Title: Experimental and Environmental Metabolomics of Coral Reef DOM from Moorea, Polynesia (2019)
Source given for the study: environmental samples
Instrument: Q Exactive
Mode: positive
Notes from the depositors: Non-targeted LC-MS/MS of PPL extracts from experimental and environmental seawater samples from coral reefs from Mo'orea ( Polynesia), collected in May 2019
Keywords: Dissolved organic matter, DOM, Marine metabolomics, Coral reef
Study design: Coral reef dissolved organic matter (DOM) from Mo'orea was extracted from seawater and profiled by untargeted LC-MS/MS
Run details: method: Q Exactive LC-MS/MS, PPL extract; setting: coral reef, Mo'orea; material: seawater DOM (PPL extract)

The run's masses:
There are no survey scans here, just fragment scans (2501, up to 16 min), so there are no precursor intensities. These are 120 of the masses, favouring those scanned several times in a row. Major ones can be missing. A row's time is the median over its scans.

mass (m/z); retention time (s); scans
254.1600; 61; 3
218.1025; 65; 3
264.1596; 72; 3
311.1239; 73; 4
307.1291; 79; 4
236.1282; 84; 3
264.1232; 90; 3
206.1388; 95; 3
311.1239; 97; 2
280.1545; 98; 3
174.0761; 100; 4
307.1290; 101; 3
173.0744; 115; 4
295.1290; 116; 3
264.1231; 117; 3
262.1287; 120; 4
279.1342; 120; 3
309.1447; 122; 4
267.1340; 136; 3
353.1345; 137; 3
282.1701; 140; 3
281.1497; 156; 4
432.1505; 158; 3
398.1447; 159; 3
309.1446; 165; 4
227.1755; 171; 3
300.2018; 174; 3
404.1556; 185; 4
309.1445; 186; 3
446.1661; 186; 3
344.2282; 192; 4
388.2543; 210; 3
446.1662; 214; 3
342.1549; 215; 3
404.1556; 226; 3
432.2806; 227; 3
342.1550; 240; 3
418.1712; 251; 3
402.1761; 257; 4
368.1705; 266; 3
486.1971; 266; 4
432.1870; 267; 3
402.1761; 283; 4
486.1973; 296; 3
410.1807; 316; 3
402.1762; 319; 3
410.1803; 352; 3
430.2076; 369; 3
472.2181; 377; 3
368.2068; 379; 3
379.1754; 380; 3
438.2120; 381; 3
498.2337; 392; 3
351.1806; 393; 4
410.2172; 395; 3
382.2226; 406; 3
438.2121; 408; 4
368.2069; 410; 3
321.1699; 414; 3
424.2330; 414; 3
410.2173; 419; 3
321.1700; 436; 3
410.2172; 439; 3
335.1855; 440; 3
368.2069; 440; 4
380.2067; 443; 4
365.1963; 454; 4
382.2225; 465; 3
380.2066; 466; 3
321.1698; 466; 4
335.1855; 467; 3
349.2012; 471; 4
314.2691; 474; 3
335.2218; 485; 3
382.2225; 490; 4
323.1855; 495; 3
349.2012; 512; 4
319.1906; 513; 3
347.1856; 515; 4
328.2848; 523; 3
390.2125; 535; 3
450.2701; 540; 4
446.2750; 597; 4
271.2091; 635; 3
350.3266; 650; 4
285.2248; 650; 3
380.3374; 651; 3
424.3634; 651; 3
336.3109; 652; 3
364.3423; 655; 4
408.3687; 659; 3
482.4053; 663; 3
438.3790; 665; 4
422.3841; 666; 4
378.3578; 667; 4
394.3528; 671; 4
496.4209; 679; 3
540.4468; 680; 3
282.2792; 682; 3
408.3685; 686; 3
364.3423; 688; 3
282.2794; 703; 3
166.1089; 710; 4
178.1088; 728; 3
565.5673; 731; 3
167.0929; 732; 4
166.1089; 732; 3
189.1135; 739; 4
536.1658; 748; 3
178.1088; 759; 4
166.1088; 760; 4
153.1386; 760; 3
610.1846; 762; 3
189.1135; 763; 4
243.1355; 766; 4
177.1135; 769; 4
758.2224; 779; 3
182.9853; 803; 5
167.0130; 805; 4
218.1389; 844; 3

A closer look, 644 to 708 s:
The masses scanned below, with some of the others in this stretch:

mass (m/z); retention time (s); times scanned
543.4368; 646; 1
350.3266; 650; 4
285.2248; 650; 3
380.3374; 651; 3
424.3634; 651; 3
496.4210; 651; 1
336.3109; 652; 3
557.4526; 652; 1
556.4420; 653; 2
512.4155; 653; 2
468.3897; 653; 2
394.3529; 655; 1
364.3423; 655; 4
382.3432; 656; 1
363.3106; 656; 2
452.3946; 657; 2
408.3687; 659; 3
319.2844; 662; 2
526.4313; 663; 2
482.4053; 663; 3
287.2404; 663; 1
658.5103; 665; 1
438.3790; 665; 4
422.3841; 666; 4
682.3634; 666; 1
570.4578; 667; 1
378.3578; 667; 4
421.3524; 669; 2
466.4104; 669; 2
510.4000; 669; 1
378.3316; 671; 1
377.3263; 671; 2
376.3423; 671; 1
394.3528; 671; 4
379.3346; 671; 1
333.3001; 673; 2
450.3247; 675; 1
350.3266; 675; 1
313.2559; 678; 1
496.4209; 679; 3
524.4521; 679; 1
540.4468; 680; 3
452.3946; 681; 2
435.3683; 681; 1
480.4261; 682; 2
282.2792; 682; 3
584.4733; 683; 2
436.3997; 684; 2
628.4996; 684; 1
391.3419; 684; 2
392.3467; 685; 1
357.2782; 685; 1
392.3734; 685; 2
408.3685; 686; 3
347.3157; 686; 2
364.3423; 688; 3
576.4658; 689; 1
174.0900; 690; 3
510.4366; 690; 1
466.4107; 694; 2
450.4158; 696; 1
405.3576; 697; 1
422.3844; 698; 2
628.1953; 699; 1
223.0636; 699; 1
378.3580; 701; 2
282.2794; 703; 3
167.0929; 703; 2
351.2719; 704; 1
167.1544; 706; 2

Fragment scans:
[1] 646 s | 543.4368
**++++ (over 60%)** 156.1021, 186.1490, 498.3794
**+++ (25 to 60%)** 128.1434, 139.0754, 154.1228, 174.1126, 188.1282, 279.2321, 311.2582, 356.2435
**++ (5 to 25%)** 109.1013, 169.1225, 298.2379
Ion formula C30H59N2O6+; adduct and structure open.
Assigned peaks:
- 109.1013 C8H13+
- 128.1434 C8H18N+
- 139.0754 C8H11O2+
- 154.1228 C9H16NO+
- 156.1021 C8H14NO2+
- 169.1225 C10H17O2+
- 174.1126 C8H16NO3+
- 186.1490 C10H20NO2+
- 188.1282 C9H18NO3+
- 279.2321 C18H31O2+
- 298.2379 C17H32NO3+
- 311.2582 C19H35O3+
- 356.2435 C19H34NO5+ loss of C11H25NO
- 498.3794 C28H52NO6+ loss of C2H7N

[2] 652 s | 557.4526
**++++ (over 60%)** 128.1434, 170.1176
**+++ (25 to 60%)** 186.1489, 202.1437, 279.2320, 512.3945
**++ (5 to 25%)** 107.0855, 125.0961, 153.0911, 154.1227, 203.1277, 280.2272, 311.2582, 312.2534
Ion formula C31H61N2O6+; adduct and structure open. Likely class: Fatty Acyls.
Assigned peaks:
- 107.0855 C8H11+
- 125.0961 C8H13O+
- 128.1434 C8H18N+
- 153.0911 C9H13O2+
- 154.1227 C9H16NO+
- 170.1176 C9H16NO2+
- 186.1489 C10H20NO2+
- 202.1437 C10H20NO3+
- 203.1277 C10H19O4+
- 279.2320 C18H31O2+
- 280.2272 C17H30NO2+
- 311.2582 C19H35O3+
- 312.2534 C18H34NO3+
- 512.3945 C29H54NO6+ loss of C2H7N

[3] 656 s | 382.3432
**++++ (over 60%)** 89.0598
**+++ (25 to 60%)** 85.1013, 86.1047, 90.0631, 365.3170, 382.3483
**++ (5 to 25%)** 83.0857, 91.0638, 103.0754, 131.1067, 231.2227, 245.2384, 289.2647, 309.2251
Precursor loses NH3 to 365.3170. By mass alone: 131.1067 C7H15O2+, 103.0754 C5H11O2+, 89.0598 C4H9O2+, 85.1013 C6H13+, 83.0857 C6H11+.

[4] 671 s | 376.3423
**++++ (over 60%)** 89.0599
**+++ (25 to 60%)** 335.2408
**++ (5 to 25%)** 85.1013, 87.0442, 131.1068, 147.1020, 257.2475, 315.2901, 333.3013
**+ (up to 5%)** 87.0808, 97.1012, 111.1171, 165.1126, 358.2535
Ion formula C21H46NO4+; adduct and structure open. This ion alone may not settle the call.
Assigned peaks:
- 85.1013 C6H13+
- 87.0442 C4H7O2+
- 97.1012 C7H13+
- 131.1068 C7H15O2+
- 147.1020 C7H15O3+
- 165.1126 C7H17O4+
- 257.2475 C16H33O2+ loss of C5H13NO2
- 315.2901 C19H39O3+ loss of C2H7NO
- 333.3013 C19H41O4+ loss of C2H5N

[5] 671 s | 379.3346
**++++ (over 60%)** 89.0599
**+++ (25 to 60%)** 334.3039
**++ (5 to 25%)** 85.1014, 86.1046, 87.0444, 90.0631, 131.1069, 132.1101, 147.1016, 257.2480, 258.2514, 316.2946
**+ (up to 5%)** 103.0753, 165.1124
By mass alone: 147.1016 C7H15O3+, 131.1069 C7H15O2+, 89.0599 C4H9O2+, 87.0444 C4H7O2+, 85.1014 C6H13+.

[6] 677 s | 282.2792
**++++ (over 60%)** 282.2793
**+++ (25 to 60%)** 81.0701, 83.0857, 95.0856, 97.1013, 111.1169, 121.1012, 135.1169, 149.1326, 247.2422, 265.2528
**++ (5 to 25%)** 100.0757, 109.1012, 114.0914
A weak lead: FA 18:1 amide, C18H35NO, [M+H]+.
Assigned peaks:
- 81.0701 C6H9+
- 83.0857 C6H11+ loss of C12H25NO
- 95.0856 C7H11+ loss of C11H25NO
- 97.1013 C7H13+ loss of C11H23NO
- 100.0757 C5H10NO+ loss of C13H26
- 109.1012 C8H13+ loss of C10H23NO
- 111.1169 C8H15+ loss of C10H21NO
- 114.0914 C6H12NO+ loss of C12H24
- 121.1012 C9H13+
- 135.1169 C10H15+
- 149.1326 C11H17+
- 247.2422 C18H31+ loss of H2O + NH3
- 265.2528 C18H33O+ loss of NH3
- 282.2793 C18H36NO+ (precursor)

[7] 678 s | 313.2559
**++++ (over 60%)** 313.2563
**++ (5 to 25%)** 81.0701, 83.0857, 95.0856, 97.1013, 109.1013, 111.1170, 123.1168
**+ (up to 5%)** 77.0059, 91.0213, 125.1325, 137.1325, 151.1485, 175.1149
Ion formula probably C19H37OS+.
Assigned peaks:
- 77.0059 C2H5OS+
- 81.0701 C6H9+
- 83.0857 C6H11+
- 91.0213 C3H7OS+
- 95.0856 C7H11+
- 97.1013 C7H13+
- 109.1013 C8H13+
- 111.1170 C8H15+
- 123.1168 C9H15+ loss of C10H22OS
- 125.1325 C9H17+ loss of C10H20OS
- 137.1325 C10H17+ loss of C9H20OS
- 151.1485 C11H19+ loss of C8H18OS
- 175.1149 C9H19OS+ loss of C10H18
- 313.2563 C19H37OS+ (precursor)

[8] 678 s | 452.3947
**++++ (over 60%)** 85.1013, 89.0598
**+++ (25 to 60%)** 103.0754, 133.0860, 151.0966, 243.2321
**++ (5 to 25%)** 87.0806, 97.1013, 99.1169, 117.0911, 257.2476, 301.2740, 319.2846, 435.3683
[M+NH4]+ of C24H50O6; a weak lead is CCCCCCCCCCCCCCOCCOCCOCCOCCOCCO or something close to it. Likely class: Organooxygen compounds.
Assigned peaks:
- 85.1013 C6H13+
- 87.0806 C5H11O+
- 97.1013 C7H13+
- 99.1169 C7H15+
- 103.0754 C5H11O2+
- 117.0911 C6H13O2+
- 151.0966 C6H15O4+
- 243.2321 C15H31O2+
- 319.2846 C18H39O4+ loss of C6H15NO2
- 435.3683 C24H51O6+ loss of NH3

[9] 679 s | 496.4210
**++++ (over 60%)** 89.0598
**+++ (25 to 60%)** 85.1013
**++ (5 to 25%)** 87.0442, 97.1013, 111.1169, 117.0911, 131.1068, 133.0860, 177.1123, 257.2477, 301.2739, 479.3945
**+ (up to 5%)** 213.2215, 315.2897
[M+NH4]+ of C26H54O7; a weak lead is 3,6,9,12,15,18-Hexaoxadotriacontan-1-ol, CCCCCCCCCCCCCCOCCOCCOCCOCCOCCOCCO or something close to it. Likely class: Organooxygen compounds.
Assigned peaks:
- 85.1013 C6H13+
- 87.0442 C4H7O2+
- 97.1013 C7H13+
- 111.1169 C8H15+
- 117.0911 C6H13O2+
- 131.1068 C7H15O2+
- 213.2215 C14H29O+
- 257.2477 C16H33O2+
- 479.3945 C26H55O7+ loss of NH3
Chance of each structure for C26H54O7 [M+NH4]+:
- 29% 3,6,9,12,15,18-Hexaoxadotriacontan-1-ol, CCCCCCCCCCCCCCOCCOCCOCCOCCOCCOCCO
- 4% CCCCCCCCCCCCOCCOCCOCCOCCOCC(C)OCC(C)O (in silico)
- 67% other

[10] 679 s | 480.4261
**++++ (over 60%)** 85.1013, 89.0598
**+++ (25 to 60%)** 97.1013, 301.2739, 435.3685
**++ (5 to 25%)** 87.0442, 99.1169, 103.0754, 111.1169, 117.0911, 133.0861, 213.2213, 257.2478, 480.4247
[M+NH4]+ of C26H54O6; a weak lead is CCCCCCCCOCCOCCOCCOCCOCCOCCCCCCCC or something close to it.
Assigned peaks:
- 85.1013 C6H13+
- 87.0442 C4H7O2+
- 97.1013 C7H13+
- 99.1169 C7H15+
- 103.0754 C5H11O2+
- 111.1169 C8H15+
- 117.0911 C6H13O2+
- 213.2213 C14H29O+
- 257.2478 C16H33O2+
- 435.3685 C24H51O6+ loss of C2H7N
- 480.4247 C26H58NO6+ (precursor)

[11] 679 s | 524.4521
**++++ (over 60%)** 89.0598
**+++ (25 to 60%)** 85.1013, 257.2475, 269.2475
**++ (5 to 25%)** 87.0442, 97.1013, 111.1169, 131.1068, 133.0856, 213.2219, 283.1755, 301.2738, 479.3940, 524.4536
Ion C28H62NO7+, likely [M+NH4]+ of C28H58O7; structure open. Likely class: Organooxygen compounds.
Assigned peaks:
- 85.1013 C6H13+
- 87.0442 C4H7O2+
- 97.1013 C7H13+
- 111.1169 C8H15+
- 131.1068 C7H15O2+
- 213.2219 C14H29O+
- 257.2475 C16H33O2+
- 269.2475 C17H33O2+
- 283.1755 C12H27O7+
- 479.3940 C26H55O7+ loss of C2H7N
- 524.4536 C28H62NO7+ (precursor)
Chance of each structure for C28H58O7 [M+NH4]+:
- 18% CCCCCCCCCCCCOCCOCCOCCOCCOCCOCCOCCCC
- 82% other

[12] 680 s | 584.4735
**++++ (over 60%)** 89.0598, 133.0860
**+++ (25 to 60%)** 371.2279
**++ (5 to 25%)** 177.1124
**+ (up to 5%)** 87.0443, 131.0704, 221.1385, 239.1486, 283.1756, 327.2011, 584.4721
[M+NH4]+ of C30H62O9; a weak lead is CCCCCCCCCCCCCCOCCOCCOCCOCCOCCOCCOCCOCCO or something close to it. Likely class: Organooxygen compounds.
Assigned peaks:
- 87.0443 C4H7O2+
- 89.0598 C4H9O2+
- 133.0860 C6H13O3+
- 177.1124 C8H17O4+
- 371.2279 C16H35O9+
- 584.4721 C30H66NO9+ (precursor)

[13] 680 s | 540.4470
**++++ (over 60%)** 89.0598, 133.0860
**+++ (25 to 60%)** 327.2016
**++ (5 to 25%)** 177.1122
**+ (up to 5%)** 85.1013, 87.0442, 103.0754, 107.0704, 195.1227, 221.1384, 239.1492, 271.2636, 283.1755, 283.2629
[M+NH4]+ of C28H58O8; a weak lead is CCCCCCCCCCCCCCOCCOCCOCCOCCOCCOCCOCCO or something close to it. Likely class: Organooxygen compounds.
Assigned peaks:
- 85.1013 C6H13+
- 239.1492 C10H23O6+
- 327.2016 C14H31O8+

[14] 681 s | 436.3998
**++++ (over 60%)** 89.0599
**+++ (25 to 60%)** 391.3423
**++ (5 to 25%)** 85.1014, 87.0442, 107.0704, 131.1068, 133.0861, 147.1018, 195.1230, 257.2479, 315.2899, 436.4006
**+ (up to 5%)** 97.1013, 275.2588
[M+NH4]+ of C24H50O5; a weak lead is 2-[2-[2-(2-hexadecoxyethoxy)ethoxy]ethoxy]ethanol, CCCCCCCCCCCCCCCCOCCOCCOCCOCCO or something close to it. Likely class: Organooxygen compounds.
Assigned peaks:
- 85.1014 C6H13+
- 87.0442 C4H7O2+
- 97.1013 C7H13+
- 107.0704 C4H11O3+
- 131.1068 C7H15O2+
- 147.1018 C7H15O3+
- 195.1230 C8H19O5+
- 275.2588 C16H35O3+ loss of C8H19NO2
- 391.3423 C22H47O5+ loss of C2H7N
- 436.4006 C24H54NO5+ (precursor)

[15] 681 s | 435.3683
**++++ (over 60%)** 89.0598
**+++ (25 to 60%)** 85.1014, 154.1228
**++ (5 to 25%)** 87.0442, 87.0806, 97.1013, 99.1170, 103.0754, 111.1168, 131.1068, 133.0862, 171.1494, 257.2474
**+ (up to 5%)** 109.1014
Appears at about the same time as scan 8, and together they fit one molecule, C24H50O6, as [M+NH4]+ there and [M+H]+ here. The ion is then C24H51O6+.
Assigned peaks:
- 85.1014 C6H13+
- 87.0442 C4H7O2+
- 87.0806 C5H11O+
- 97.1013 C7H13+
- 99.1170 C7H15+
- 103.0754 C5H11O2+
- 109.1014 C8H13+
- 111.1168 C8H15+
- 131.1068 C7H15O2+
- 257.2474 C16H33O2+ loss of C8H18O4

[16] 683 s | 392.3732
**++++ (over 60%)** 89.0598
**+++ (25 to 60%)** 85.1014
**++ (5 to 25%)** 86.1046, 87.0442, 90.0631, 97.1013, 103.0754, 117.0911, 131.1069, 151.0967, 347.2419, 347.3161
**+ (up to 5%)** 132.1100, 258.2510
Ion C22H50NO4+, likely [M+NH4]+ of C22H46O4; structure open.
Assigned peaks:
- 85.1014 C6H13+
- 87.0442 C4H7O2+
- 97.1013 C7H13+
- 103.0754 C5H11O2+
- 117.0911 C6H13O2+
- 131.1069 C7H15O2+
- 151.0967 C6H15O4+
- 347.3161 C20H43O4+ loss of C2H7N

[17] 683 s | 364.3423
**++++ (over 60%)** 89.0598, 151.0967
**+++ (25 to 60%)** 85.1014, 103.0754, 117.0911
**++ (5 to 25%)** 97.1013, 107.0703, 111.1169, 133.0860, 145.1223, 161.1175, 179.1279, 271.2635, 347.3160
Ion C20H46NO4+, likely [M+NH4]+ of C20H42O4; structure open. Likely class: Organooxygen compounds.
Assigned peaks:
- 85.1014 C6H13+
- 97.1013 C7H13+
- 103.0754 C5H11O2+
- 107.0703 C4H11O3+
- 111.1169 C8H15+
- 117.0911 C6H13O2+
- 145.1223 C8H17O2+
- 151.0967 C6H15O4+
- 161.1175 C8H17O3+
- 179.1279 C8H19O4+ loss of C12H27N
- 271.2635 C17H35O2+
- 347.3160 C20H43O4+ loss of NH3
Chance of each structure for C20H42O4 [M+NH4]+:
- 10% 2-[2-(2-tetradecoxyethoxy)ethoxy]ethanol, CCCCCCCCCCCCCCOCCOCCOCCO
- 6% CCCCCCCCCCCCOCCOCC(C)OCC(C)O (in silico)
- 84% other

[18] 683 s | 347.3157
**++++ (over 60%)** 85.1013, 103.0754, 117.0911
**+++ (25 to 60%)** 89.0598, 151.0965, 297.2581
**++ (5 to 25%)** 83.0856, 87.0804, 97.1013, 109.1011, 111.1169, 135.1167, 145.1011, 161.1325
Comes out with scan 17, and the two masses fit one molecule, C20H42O4, as [M+NH4]+ there and [M+H]+ here. So this ion is probably C20H43O4+.
Assigned peaks:
- 83.0856 C6H11+
- 85.1013 C6H13+
- 87.0804 C5H11O+
- 97.1013 C7H13+
- 103.0754 C5H11O2+
- 109.1011 C8H13+
- 111.1169 C8H15+
- 117.0911 C6H13O2+
- 135.1167 C10H15+
- 151.0965 C6H15O4+ loss of C14H28
- 161.1325 C12H17+

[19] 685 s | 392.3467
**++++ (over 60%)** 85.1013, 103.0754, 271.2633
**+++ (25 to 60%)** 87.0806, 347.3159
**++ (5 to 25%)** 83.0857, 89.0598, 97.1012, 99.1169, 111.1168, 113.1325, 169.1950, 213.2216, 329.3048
By mass alone: 169.1950 C12H25+, 113.1325 C8H17+, 111.1168 C8H15+, 103.0754 C5H11O2+, 99.1169 C7H15+, 97.1012 C7H13+, 89.0598 C4H9O2+, 87.0806 C5H11O+, 85.1013 C6H13+, 83.0857 C6H11+.

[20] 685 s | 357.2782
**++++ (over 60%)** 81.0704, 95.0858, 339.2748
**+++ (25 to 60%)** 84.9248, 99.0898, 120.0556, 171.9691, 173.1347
Ion formula C24H37O2+; adduct and structure open. A better scan would help confirm this.

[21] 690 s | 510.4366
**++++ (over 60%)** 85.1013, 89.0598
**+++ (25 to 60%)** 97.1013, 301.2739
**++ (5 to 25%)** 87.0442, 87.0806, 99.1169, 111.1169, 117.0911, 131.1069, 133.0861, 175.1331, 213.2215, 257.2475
[M+NH4]+ of C27H56O7; a weak lead is CCCCCCCCCCCCCCCOCCOCCOCCOCCOCCOCCO or something close to it. Likely class: Organooxygen compounds.
Assigned peaks:
- 85.1013 C6H13+
- 87.0442 C4H7O2+
- 87.0806 C5H11O+
- 97.1013 C7H13+
- 99.1169 C7H15+
- 111.1169 C8H15+
- 117.0911 C6H13O2+
- 131.1069 C7H15O2+
- 175.1331 C9H19O3+
- 213.2215 C14H29O+
- 257.2475 C16H33O2+

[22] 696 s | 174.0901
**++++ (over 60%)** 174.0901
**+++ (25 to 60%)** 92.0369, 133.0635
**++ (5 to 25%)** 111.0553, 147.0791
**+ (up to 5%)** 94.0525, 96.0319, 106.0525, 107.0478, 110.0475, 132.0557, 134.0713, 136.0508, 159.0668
Precursor loses HCN to 147.0791. By mass alone: 134.0713 C7H8N3+, 132.0557 C7H6N3+.

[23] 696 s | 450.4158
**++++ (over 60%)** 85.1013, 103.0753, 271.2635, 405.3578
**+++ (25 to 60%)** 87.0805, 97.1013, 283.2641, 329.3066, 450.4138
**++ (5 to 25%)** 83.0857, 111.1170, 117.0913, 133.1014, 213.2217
Precursor loses C2H7N to 405.3578. By mass alone: 133.1014 C10H13+, 117.0913 C6H13O2+, 111.1170 C8H15+, 103.0753 C5H11O2+, 97.1013 C7H13+, 87.0805 C5H11O+, 85.1013 C6H13+, 83.0857 C6H11+.

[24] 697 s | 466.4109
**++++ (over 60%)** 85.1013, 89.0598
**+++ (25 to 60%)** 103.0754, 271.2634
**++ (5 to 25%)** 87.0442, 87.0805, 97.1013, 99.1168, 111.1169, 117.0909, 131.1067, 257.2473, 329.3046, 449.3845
Ion C25H56NO6+, likely [M+NH4]+ of C25H52O6; structure open.
Assigned peaks:
- 85.1013 C6H13+
- 87.0442 C4H7O2+
- 87.0805 C5H11O+
- 97.1013 C7H13+
- 99.1168 C7H15+
- 103.0754 C5H11O2+
- 111.1169 C8H15+
- 117.0909 C6H13O2+
- 131.1067 C7H15O2+
- 449.3845 C25H53O6+ loss of NH3
Chance of each structure for C25H52O6 [M+NH4]+:
- 14% CCCCCCCCCCCCOCC(C)OCC(C)OCC(C)OCCOCCO
- 86% other

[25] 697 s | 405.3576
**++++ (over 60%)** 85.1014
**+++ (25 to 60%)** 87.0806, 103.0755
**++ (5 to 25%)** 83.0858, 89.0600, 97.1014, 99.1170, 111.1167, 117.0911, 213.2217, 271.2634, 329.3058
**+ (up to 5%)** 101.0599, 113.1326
Ion C23H49O5+, likely [M+H]+ of C23H48O5; structure open. Likely class: Organooxygen compounds.
Assigned peaks:
- 83.0858 C6H11+
- 85.1014 C6H13+
- 87.0806 C5H11O+
- 97.1014 C7H13+
- 99.1170 C7H15+
- 101.0599 C5H9O2+
- 103.0755 C5H11O2+
- 111.1167 C8H15+
- 113.1326 C8H17+
- 117.0911 C6H13O2+
- 213.2217 C14H29O+ loss of C9H20O4
- 271.2634 C17H35O2+ loss of C6H14O3
- 329.3058 C20H41O3+ loss of C3H8O2
Chance of each structure for C23H48O5 [M+H]+:
- 17% CCCCCCCCCCCCOCCOCC(C)OCC(C)OCC(C)O (in silico)
- 83% other

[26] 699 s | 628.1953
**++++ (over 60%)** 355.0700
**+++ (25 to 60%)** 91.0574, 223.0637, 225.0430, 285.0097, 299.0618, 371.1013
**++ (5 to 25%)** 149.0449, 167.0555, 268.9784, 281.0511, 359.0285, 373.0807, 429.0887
Likely siloxane background ion.

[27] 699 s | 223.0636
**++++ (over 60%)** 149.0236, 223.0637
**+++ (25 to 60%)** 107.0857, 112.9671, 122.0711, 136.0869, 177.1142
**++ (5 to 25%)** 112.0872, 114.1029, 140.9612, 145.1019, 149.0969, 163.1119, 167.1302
By mass alone: 136.0869 C7H10N3+, 122.0711 C6H8N3+, 107.0857 C8H11+.

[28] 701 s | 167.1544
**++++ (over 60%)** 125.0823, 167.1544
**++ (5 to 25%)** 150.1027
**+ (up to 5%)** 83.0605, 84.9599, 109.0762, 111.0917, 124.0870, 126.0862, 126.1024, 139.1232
No confident match or formula.

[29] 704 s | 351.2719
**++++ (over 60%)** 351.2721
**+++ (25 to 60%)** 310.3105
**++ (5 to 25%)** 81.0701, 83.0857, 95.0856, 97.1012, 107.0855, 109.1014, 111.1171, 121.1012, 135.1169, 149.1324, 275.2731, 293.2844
By mass alone: 149.1324 C11H17+, 135.1169 C10H15+, 121.1012 C9H13+, 111.1171 C8H15+, 109.1014 C8H13+, 107.0855 C8H11+, 97.1012 C7H13+, 95.0856 C7H11+, 83.0857 C6H11+, 81.0701 C6H9+.

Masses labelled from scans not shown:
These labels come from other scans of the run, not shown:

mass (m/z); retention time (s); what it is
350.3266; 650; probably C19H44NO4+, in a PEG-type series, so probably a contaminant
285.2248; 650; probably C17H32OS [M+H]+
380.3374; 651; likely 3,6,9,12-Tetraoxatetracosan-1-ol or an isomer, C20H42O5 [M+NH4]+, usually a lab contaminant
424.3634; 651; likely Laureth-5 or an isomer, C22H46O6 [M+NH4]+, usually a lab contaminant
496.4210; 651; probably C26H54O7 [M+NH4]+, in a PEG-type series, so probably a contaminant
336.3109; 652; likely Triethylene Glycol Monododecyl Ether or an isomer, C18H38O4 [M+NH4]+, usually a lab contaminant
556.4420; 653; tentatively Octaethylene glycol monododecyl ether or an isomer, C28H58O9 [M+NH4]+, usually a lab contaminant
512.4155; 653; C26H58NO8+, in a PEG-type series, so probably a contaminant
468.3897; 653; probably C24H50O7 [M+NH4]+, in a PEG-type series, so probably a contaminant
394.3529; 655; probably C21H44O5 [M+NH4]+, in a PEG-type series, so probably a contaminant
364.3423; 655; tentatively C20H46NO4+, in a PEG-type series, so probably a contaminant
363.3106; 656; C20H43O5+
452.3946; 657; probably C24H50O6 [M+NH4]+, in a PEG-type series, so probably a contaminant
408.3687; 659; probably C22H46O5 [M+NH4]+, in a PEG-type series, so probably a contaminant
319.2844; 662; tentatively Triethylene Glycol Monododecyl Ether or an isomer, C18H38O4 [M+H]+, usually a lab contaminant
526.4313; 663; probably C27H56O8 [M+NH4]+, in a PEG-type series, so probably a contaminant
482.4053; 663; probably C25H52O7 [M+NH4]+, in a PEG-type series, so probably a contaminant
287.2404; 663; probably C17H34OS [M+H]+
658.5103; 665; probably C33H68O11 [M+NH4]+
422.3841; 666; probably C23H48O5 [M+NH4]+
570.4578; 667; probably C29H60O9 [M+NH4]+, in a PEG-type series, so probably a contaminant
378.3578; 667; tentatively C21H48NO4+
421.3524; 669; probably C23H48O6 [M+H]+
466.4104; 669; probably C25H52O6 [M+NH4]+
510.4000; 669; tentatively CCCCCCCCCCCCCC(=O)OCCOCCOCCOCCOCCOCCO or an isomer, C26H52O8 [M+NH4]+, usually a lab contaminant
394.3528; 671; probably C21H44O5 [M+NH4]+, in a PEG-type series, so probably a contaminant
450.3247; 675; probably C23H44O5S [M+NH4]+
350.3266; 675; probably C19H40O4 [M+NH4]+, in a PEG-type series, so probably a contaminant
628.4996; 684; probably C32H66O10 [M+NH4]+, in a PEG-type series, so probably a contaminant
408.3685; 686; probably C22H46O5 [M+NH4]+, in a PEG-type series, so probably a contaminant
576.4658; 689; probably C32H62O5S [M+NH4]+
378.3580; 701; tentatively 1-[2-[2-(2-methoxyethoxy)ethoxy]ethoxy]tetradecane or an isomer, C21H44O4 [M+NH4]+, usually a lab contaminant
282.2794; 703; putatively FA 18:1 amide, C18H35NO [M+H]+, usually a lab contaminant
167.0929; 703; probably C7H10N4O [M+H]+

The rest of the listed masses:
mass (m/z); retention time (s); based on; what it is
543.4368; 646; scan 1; C30H59N2O6+
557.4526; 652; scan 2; C31H61N2O6+
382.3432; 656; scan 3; not assigned
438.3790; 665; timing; probably [M+NH4]+ of the molecule that gives 421.3524 (C23H48O6)
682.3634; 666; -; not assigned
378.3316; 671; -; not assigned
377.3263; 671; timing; probably [M+H]+ of the molecule that gives 394.3528 (C21H44O5), in a PEG-type series, so probably a contaminant
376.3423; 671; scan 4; probably C21H46NO4+
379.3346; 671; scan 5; not assigned
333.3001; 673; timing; probably [M+H]+ of the molecule that gives 350.3266 (C19H40O4), in a PEG-type series, so probably a contaminant
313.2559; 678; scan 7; tentatively C19H37OS+
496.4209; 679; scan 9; tentatively 3,6,9,12,15,18-Hexaoxadotriacontan-1-ol or an isomer, C26H54O7 [M+NH4]+, usually a lab contaminant
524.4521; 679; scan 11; probably C28H58O7 [M+NH4]+
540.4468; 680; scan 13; tentatively CCCCCCCCCCCCCCOCCOCCOCCOCCOCCOCCOCCO or an isomer, C28H58O8 [M+NH4]+, usually a lab contaminant
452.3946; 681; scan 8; tentatively CCCCCCCCCCCCCCOCCOCCOCCOCCOCCO or an isomer, C24H50O6 [M+NH4]+, usually a lab contaminant
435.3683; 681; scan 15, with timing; probably [M+H]+ of the molecule that gives 452.3946 (tentatively CCCCCCCCCCCCCCOCCOCCOCCOCCOCCO or an isomer), usually a lab contaminant
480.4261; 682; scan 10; tentatively CCCCCCCCOCCOCCOCCOCCOCCOCCCCCCCC or an isomer, C26H54O6 [M+NH4]+, usually a lab contaminant
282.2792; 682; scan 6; tentatively FA 18:1 amide, C18H35NO [M+H]+, usually a lab contaminant
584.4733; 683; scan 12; tentatively CCCCCCCCCCCCCCOCCOCCOCCOCCOCCOCCOCCOCCO or an isomer, C30H62O9 [M+NH4]+, usually a lab contaminant
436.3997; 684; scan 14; tentatively 2-[2-[2-(2-hexadecoxyethoxy)ethoxy]ethoxy]ethanol or an isomer, C24H50O5 [M+NH4]+, usually a lab contaminant
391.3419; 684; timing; probably [M+H]+ of the molecule that gives 408.3685 (C22H46O5), in a PEG-type series, so probably a contaminant
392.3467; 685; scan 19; not assigned
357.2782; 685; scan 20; probably C24H37O2+
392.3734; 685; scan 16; probably C22H46O4 [M+NH4]+
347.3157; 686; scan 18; probably C20H42O4 [M+H]+
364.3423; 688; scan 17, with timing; probably [M+NH4]+ of the molecule that gives 347.3157 (C20H42O4)
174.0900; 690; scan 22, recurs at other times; not assigned (perhaps background, or a peak's tail)
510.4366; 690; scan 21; tentatively CCCCCCCCCCCCCCCOCCOCCOCCOCCOCCOCCO or an isomer, C27H56O7 [M+NH4]+, usually a lab contaminant
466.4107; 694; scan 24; probably C25H52O6 [M+NH4]+
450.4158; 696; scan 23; not assigned
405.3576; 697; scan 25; probably C23H48O5 [M+H]+
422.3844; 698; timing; probably [M+NH4]+ of the molecule that gives 405.3576 (C23H48O5)
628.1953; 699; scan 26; probably a siloxane background ion
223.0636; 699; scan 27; not assigned
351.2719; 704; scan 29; not assigned
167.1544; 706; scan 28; not assigned

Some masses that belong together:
- At 669 s, 2 masses probably come from one molecule, C23H48O6: 421.3524 [M+H]+ and 438.3790 [M+NH4]+.
- At 671 s, 2 masses probably come from one molecule, C21H44O5, in a PEG-type series, so probably a contaminant: 394.3528 [M+NH4]+ and 377.3263 [M+H]+.
- At 675 s, 2 masses probably come from one molecule, C19H40O4, in a PEG-type series, so probably a contaminant: 350.3266 [M+NH4]+ and 333.3001 [M+H]+.
- At 681 s, 2 masses probably come from one molecule, tentatively CCCCCCCCCCCCCCOCCOCCOCCOCCOCCO or an isomer (C24H50O6), usually a lab contaminant: 452.3946 [M+NH4]+ and 435.3683 [M+H]+.
- At 686 s, 2 masses probably come from one molecule, C22H46O5, in a PEG-type series, so probably a contaminant: 408.3685 [M+NH4]+ and 391.3419 [M+H]+.
- At 686 s, 2 masses probably come from one molecule, C20H42O4: 347.3157 [M+H]+ and 364.3423 [M+NH4]+.
- At 697 s, 2 masses probably come from one molecule, C23H48O5: 405.3576 [M+H]+ and 422.3844 [M+NH4]+.